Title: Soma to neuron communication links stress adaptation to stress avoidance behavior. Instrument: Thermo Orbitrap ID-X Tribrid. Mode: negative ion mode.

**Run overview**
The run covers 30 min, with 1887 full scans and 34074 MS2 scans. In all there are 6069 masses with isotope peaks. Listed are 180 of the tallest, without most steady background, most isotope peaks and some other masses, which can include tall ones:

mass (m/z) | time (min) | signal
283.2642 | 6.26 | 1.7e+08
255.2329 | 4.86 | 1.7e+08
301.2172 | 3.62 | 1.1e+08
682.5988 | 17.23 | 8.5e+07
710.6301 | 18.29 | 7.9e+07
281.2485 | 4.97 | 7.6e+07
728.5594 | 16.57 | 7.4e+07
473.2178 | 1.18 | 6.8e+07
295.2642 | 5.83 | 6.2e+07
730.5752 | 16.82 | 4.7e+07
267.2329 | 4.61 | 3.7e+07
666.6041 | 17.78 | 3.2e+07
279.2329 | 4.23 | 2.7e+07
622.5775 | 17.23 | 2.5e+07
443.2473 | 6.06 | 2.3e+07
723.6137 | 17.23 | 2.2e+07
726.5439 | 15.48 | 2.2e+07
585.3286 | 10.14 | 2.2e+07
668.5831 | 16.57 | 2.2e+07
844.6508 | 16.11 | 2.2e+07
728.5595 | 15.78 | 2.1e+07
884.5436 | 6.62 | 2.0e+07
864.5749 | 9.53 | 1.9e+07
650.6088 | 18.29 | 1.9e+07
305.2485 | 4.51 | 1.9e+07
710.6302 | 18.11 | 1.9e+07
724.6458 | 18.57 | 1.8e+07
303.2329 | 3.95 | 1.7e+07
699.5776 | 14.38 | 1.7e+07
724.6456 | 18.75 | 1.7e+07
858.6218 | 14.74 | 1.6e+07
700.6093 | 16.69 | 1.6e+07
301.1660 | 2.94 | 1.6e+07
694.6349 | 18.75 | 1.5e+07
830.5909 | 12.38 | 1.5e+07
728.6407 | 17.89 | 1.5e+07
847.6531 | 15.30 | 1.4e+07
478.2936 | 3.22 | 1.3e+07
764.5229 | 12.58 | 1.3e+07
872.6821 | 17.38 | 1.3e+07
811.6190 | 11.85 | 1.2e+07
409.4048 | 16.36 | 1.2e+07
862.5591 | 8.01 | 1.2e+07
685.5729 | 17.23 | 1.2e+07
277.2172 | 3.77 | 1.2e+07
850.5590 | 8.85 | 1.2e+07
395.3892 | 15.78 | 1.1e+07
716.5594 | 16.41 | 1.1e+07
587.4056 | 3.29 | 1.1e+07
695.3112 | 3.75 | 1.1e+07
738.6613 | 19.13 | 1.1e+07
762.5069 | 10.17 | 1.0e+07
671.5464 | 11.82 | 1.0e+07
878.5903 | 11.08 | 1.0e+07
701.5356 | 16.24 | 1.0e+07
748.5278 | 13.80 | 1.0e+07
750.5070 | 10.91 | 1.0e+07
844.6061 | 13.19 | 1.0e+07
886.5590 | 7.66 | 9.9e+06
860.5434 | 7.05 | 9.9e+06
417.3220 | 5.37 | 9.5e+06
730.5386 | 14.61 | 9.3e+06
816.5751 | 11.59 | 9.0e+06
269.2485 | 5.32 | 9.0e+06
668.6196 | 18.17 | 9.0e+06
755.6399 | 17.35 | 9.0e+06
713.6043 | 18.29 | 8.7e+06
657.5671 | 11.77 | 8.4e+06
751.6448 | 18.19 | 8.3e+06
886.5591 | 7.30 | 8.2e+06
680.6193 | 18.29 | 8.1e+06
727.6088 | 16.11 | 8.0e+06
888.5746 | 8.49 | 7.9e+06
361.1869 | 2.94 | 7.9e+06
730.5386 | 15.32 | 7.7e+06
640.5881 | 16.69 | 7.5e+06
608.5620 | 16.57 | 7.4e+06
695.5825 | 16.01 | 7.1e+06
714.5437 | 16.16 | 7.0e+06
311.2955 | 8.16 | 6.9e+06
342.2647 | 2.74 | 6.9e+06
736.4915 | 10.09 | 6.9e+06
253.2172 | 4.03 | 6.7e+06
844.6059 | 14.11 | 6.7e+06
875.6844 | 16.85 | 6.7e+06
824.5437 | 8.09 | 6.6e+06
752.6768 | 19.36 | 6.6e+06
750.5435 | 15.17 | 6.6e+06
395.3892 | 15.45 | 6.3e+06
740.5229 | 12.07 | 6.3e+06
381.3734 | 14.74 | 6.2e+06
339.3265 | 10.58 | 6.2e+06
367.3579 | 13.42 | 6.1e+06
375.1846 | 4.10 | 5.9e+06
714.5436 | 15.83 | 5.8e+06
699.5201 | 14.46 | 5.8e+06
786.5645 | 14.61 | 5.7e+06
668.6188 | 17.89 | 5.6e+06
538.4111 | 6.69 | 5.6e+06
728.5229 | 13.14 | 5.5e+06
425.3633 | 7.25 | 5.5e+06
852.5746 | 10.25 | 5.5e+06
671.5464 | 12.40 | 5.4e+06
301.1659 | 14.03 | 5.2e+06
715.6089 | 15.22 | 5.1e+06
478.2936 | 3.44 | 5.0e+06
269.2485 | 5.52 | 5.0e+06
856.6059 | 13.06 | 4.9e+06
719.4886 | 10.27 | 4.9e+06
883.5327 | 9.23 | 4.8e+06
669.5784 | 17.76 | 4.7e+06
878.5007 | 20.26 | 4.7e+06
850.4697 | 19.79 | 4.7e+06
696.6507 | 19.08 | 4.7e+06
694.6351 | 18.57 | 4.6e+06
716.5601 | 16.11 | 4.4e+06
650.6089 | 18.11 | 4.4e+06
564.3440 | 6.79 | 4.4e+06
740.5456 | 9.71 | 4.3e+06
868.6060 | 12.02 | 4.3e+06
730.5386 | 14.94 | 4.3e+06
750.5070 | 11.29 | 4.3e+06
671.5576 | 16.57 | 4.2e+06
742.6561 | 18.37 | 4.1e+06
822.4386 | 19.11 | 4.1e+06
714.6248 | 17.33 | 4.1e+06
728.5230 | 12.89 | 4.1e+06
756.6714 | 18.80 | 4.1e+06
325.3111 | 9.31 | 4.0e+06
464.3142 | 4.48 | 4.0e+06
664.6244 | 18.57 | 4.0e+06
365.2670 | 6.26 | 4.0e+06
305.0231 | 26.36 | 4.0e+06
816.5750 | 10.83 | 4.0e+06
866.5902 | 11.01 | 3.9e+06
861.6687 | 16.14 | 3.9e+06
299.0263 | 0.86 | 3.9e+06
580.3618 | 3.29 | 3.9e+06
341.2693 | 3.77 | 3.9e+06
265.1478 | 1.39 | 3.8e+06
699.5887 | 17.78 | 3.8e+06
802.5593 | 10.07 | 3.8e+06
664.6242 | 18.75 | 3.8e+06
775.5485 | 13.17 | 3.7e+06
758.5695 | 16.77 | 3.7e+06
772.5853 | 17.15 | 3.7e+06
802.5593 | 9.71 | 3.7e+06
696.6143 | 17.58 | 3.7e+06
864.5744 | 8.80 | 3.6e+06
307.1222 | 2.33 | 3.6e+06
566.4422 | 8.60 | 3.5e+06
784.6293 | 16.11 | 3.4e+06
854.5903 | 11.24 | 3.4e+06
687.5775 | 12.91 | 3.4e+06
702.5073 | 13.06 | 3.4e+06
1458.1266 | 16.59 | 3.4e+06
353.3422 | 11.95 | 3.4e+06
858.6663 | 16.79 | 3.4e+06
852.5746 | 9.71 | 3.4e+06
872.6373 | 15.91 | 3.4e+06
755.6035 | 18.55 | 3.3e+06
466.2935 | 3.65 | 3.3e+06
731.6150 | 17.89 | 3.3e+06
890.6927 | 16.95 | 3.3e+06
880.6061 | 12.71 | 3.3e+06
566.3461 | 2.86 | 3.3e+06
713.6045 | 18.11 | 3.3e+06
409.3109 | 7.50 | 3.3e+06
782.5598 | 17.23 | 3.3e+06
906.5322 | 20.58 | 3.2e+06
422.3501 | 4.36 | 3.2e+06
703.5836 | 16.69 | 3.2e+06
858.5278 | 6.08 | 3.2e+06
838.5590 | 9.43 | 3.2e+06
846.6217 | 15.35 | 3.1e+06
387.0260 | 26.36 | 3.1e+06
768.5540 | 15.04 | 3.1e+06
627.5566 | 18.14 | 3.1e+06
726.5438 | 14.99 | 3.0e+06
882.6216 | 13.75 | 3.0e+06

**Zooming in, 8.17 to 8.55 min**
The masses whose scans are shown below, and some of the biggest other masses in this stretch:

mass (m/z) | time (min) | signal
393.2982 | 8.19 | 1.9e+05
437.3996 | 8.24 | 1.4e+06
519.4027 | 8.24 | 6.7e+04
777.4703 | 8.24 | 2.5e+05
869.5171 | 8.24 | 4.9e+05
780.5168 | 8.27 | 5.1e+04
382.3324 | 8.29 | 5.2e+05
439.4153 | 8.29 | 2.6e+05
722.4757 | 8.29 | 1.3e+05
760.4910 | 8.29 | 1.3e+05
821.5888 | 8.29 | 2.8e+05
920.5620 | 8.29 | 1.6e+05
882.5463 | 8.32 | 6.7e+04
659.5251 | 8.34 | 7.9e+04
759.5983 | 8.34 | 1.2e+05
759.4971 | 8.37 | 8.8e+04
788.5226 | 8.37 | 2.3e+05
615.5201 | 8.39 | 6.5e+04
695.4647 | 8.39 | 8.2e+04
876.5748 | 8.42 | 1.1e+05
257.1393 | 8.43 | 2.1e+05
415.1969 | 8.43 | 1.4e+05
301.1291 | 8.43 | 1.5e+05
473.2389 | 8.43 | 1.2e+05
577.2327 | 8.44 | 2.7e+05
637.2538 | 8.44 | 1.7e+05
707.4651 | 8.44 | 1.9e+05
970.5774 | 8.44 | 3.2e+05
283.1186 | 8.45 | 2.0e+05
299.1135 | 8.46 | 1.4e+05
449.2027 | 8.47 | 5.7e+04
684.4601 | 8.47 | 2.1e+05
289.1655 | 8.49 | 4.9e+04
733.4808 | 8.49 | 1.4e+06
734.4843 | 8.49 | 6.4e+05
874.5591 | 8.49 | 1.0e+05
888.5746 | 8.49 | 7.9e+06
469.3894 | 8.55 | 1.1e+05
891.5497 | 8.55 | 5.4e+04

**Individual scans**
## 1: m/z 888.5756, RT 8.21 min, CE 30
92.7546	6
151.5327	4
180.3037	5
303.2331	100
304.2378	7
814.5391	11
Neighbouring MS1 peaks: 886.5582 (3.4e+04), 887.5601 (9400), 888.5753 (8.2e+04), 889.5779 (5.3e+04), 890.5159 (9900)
Ion formula C50H83NO10P-; adduct and structure open. Estimated probability 1.00. Likely class: Glycerophospholipids.
Peak formulas, by exact mass:
- 303.2331 C20H31O2-
- 814.5391 C47H77NO8P-

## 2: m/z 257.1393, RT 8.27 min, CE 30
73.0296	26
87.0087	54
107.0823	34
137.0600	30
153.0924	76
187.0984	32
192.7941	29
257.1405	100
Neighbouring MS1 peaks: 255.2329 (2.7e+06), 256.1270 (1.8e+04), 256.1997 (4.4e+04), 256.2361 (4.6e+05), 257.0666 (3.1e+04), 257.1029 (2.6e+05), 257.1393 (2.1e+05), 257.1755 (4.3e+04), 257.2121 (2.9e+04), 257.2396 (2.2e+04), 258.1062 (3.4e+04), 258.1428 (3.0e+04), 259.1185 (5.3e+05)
Tentative composition C13H21O5-. Estimated probability 0.80. The spectrum may be mixed.
Peak formulas, by exact mass:
- 73.0296 C3H5O2-
- 87.0087 C3H3O3-
- 137.0600 C8H9O2-
- 153.0924 C9H13O2-
- 187.0984 C9H15O4-
- 257.1405 precursor
Ranked candidates for C13H22O5 [M-H]-:
- CC1=CC(=O)CC(C)(C)C1(O)C(O)C(O)C(C)O 0.30
- none of these 0.70

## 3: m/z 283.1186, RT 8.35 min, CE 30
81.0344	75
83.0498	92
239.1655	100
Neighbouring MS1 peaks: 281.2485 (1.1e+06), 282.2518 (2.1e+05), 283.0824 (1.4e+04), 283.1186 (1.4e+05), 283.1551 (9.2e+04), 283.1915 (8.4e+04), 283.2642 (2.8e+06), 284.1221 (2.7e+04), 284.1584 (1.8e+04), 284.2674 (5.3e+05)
Ion formula C14H19O6-; adduct and structure open. This scan alone may not settle the call. Estimated probability 0.97. The spectrum may be mixed.
Peak formulas, by exact mass:
- 81.0344 C5H5O-
- 83.0498 C5H7O-

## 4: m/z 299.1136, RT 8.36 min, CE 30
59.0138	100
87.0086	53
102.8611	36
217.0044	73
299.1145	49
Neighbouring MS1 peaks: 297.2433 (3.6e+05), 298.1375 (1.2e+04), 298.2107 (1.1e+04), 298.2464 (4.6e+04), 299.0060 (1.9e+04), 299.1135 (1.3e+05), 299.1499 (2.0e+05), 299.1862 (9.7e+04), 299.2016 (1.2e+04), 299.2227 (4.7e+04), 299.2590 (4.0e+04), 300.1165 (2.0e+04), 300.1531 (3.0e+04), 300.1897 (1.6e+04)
Tentative composition C14H19O7-. Estimated probability 0.64. The spectrum may be mixed.
Peak formulas, by exact mass:
- 59.0138 C2H3O2-
- 87.0086 C3H3O3-
- 299.1145 precursor

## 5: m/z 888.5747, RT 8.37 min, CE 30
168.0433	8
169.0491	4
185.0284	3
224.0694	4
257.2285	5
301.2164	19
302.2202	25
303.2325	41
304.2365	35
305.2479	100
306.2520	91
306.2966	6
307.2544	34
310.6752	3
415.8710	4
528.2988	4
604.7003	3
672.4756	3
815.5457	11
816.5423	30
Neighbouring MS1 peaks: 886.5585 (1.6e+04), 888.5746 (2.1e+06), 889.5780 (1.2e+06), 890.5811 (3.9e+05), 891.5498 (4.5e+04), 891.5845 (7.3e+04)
Likely the lipid PE 44:8 (C49H82NO8P, [M+HCOO]-).

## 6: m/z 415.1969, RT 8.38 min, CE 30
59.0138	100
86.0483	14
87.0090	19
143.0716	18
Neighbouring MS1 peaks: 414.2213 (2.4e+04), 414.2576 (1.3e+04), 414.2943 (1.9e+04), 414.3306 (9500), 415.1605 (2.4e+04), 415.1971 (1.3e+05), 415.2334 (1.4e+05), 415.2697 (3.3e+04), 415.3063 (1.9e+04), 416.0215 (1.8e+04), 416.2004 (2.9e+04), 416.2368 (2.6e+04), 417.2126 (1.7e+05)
Tentative composition C20H31O9-. Estimated probability 0.71. The spectrum may be mixed.
Peak formulas, by exact mass:
- 59.0138 C2H3O2-
- 87.0090 C3H3O3-
- 143.0716 C7H11O3-

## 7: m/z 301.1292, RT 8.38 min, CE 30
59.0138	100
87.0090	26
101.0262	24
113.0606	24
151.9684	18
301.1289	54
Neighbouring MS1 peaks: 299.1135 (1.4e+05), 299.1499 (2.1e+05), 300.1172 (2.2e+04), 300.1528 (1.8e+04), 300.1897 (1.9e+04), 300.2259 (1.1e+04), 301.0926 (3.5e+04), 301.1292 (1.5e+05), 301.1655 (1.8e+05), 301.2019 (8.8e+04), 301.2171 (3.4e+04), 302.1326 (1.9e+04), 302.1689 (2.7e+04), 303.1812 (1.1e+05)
Tentative composition C14H21O7-. Estimated probability 0.62. The spectrum may be mixed.
Peak formulas, by exact mass:
- 59.0138 C2H3O2-
- 87.0090 C3H3O3-
- 113.0606 C6H9O2-
- 301.1289 precursor

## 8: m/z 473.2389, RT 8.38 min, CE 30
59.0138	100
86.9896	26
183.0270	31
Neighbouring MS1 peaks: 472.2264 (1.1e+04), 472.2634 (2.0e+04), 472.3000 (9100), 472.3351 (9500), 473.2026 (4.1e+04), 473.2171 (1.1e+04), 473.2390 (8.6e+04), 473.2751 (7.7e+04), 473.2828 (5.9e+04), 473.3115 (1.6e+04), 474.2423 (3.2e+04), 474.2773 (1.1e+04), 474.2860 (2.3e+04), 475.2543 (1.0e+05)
Tentative composition C23H37O10-. This ion alone may not settle the call. Estimated probability 0.63. The spectrum may be mixed.
Peak formulas, by exact mass:
- 59.0138 C2H3O2-

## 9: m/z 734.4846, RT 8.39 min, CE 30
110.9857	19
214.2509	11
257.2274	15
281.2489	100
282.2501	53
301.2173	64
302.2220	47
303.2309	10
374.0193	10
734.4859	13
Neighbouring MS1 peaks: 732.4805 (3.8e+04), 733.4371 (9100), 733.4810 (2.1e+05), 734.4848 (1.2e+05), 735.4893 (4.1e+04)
Likely formula C42H71O8P ([M-H]-, ion C42H70O8P-). Estimated probability 0.93. Likely class: Glycerophospholipids. The selected precursor is its M+1 isotope peak.

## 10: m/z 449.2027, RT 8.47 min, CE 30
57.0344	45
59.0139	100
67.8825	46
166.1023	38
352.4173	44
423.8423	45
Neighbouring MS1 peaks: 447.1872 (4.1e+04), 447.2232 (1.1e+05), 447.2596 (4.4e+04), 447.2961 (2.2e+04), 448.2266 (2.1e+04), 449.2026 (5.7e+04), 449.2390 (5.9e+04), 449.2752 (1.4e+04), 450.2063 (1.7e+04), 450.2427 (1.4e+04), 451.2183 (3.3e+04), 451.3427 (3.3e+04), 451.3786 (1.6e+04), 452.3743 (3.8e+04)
Ion formula C20H33O11-; adduct and structure open. This scan alone may not settle the call. The spectrum may be mixed.

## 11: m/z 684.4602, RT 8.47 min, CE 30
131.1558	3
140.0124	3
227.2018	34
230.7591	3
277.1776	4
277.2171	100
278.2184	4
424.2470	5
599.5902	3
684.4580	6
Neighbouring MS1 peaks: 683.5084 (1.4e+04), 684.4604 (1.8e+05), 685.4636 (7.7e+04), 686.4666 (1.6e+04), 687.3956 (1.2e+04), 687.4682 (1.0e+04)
The fragments point to phosphatidylethanolamine: PE 14:0_18:3, C37H68NO8P, [M-H]-. Chain lengths come from the fragments; sn-positions and double-bond positions are open.
Peak formulas, by exact mass:
- 227.2018 C14H27O2-
- 277.2171 C18H29O2-
- 424.2470 C19H39NO7P-
- 684.4580 precursor

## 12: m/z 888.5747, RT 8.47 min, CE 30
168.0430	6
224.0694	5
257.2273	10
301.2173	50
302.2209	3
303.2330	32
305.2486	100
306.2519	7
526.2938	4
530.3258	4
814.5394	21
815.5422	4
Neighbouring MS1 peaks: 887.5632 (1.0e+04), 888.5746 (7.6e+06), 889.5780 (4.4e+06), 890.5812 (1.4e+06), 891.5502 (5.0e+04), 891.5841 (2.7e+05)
Fragments are those of a phosphatidylcholine. Mass fits PC 40:8, C48H80NO8P, as [M+CH3COO]-. Only the total of carbons and double bonds is known.
Peak formulas, by exact mass:
- 168.0430 C4H11NO4P-
- 224.0694 C7H15NO5P-
- 257.2273 C19H29-
- 301.2173 C20H29O2-
- 303.2330 C20H31O2-
- 305.2486 C20H33O2-
- 530.3258 C27H49NO7P-
- 814.5394 C47H77NO8P-

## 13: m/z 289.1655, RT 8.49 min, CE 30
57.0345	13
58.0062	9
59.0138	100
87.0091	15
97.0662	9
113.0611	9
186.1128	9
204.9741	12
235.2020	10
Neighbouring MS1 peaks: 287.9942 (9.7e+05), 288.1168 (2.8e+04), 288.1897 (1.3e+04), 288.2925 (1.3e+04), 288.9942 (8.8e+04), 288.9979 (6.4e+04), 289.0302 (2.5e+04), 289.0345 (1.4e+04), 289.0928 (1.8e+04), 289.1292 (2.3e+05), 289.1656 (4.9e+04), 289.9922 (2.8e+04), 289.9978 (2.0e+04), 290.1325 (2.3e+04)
Ion formula C14H25O6-; adduct and structure open. Estimated probability 0.99.
Peak formulas, by exact mass:
- 57.0345 C3H5O-
- 59.0138 C2H3O2-
- 87.0091 C3H3O3-
- 97.0662 C6H9O-
- 113.0611 C6H9O2-

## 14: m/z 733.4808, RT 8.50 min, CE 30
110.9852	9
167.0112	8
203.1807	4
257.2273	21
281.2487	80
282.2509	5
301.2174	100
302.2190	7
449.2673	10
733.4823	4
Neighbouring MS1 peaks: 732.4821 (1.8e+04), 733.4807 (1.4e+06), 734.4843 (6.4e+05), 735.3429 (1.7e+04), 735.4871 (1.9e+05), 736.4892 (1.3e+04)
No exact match. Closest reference: PE 38:6 ([M-H]- 762.5079), shifted by -29.0265 (-CH3N). Formula C42H71O8P, [M-H]-.
Peak formulas, by exact mass:
- 110.9852 CH4O4P-
- 167.0112 C4H8O5P-
- 203.1807 C15H23-
- 257.2273 C19H29-
- 281.2487 C18H33O2-
- 301.2174 C20H29O2-
- 449.2673 C22H42O7P-
- 733.4823 precursor

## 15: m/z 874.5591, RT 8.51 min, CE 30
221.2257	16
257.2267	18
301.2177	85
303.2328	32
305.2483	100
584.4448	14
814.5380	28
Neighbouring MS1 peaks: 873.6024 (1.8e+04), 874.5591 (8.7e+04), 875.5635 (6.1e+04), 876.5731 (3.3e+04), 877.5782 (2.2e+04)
Appears at about the same time as scan 12, and the two masses fit one molecule, C48H80NO8P, as [M+CH3COO]- there and [M+HCOO]- here. Lipid: PC 40:8 (C48H80NO8P, [M+HCOO]-).
Peak formulas, by exact mass:
- 257.2267 C19H29-
- 301.2177 C20H29O2-
- 303.2328 C20H31O2-
- 305.2483 C20H33O2-
- 584.4448 C33H63NO5P-
- 814.5380 C47H77NO8P-

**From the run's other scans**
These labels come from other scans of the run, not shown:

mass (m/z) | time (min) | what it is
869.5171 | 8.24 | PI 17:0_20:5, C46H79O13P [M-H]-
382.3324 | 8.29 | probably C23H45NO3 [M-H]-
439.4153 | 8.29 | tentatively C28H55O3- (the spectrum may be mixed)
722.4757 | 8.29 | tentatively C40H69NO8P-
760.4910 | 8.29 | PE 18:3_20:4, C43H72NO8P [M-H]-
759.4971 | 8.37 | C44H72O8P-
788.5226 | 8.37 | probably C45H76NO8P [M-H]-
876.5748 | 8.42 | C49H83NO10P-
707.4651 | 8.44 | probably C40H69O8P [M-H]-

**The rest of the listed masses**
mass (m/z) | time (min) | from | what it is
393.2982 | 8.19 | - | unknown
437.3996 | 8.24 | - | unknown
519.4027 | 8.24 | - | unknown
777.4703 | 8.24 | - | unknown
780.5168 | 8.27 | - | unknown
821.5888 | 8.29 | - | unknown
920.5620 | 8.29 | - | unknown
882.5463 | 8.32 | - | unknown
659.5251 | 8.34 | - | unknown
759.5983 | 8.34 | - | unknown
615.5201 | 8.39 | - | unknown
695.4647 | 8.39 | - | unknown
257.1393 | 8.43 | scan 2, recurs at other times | tentatively C13H21O5- (the spectrum may be mixed) (perhaps background, or a peak's tail)
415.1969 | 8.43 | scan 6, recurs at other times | tentatively C20H31O9- (the spectrum may be mixed) (perhaps background, or a peak's tail)
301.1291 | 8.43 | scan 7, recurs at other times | tentatively C14H21O7- (the spectrum may be mixed) (perhaps background, or a peak's tail)
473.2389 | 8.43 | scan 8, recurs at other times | tentatively C23H37O10- (the spectrum may be mixed) (perhaps background, or a peak's tail)
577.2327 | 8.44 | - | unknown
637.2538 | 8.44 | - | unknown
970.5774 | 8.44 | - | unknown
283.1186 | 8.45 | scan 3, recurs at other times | probably C14H19O6- (the spectrum may be mixed) (perhaps background, or a peak's tail)
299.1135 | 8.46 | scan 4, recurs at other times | tentatively C14H19O7- (the spectrum may be mixed) (perhaps background, or a peak's tail)
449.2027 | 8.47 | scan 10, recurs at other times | probably C20H33O11- (the spectrum may be mixed) (perhaps background, or a peak's tail)
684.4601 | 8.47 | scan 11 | PE 14:0_18:3, C37H68NO8P [M-H]-
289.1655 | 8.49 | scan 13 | C14H25O6-
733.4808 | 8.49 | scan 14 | probably C42H71O8P [M-H]-
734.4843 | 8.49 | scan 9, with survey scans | probably an isotope peak of 733.4808
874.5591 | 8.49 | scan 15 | PC 40:8, C48H80NO8P [M+HCOO]-
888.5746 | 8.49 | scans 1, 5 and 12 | likely PE 44:8, C49H82NO8P [M+HCOO]-
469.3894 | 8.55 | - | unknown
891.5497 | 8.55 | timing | probably [M+NO3]- of the molecule that gives 874.5591 (PC 40:8)

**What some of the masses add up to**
- At 8.49 min, 2 masses probably come from one molecule, PC 40:8 (C48H80NO8P): 874.5591 [M+HCOO]- and 891.5497 [M+NO3]-.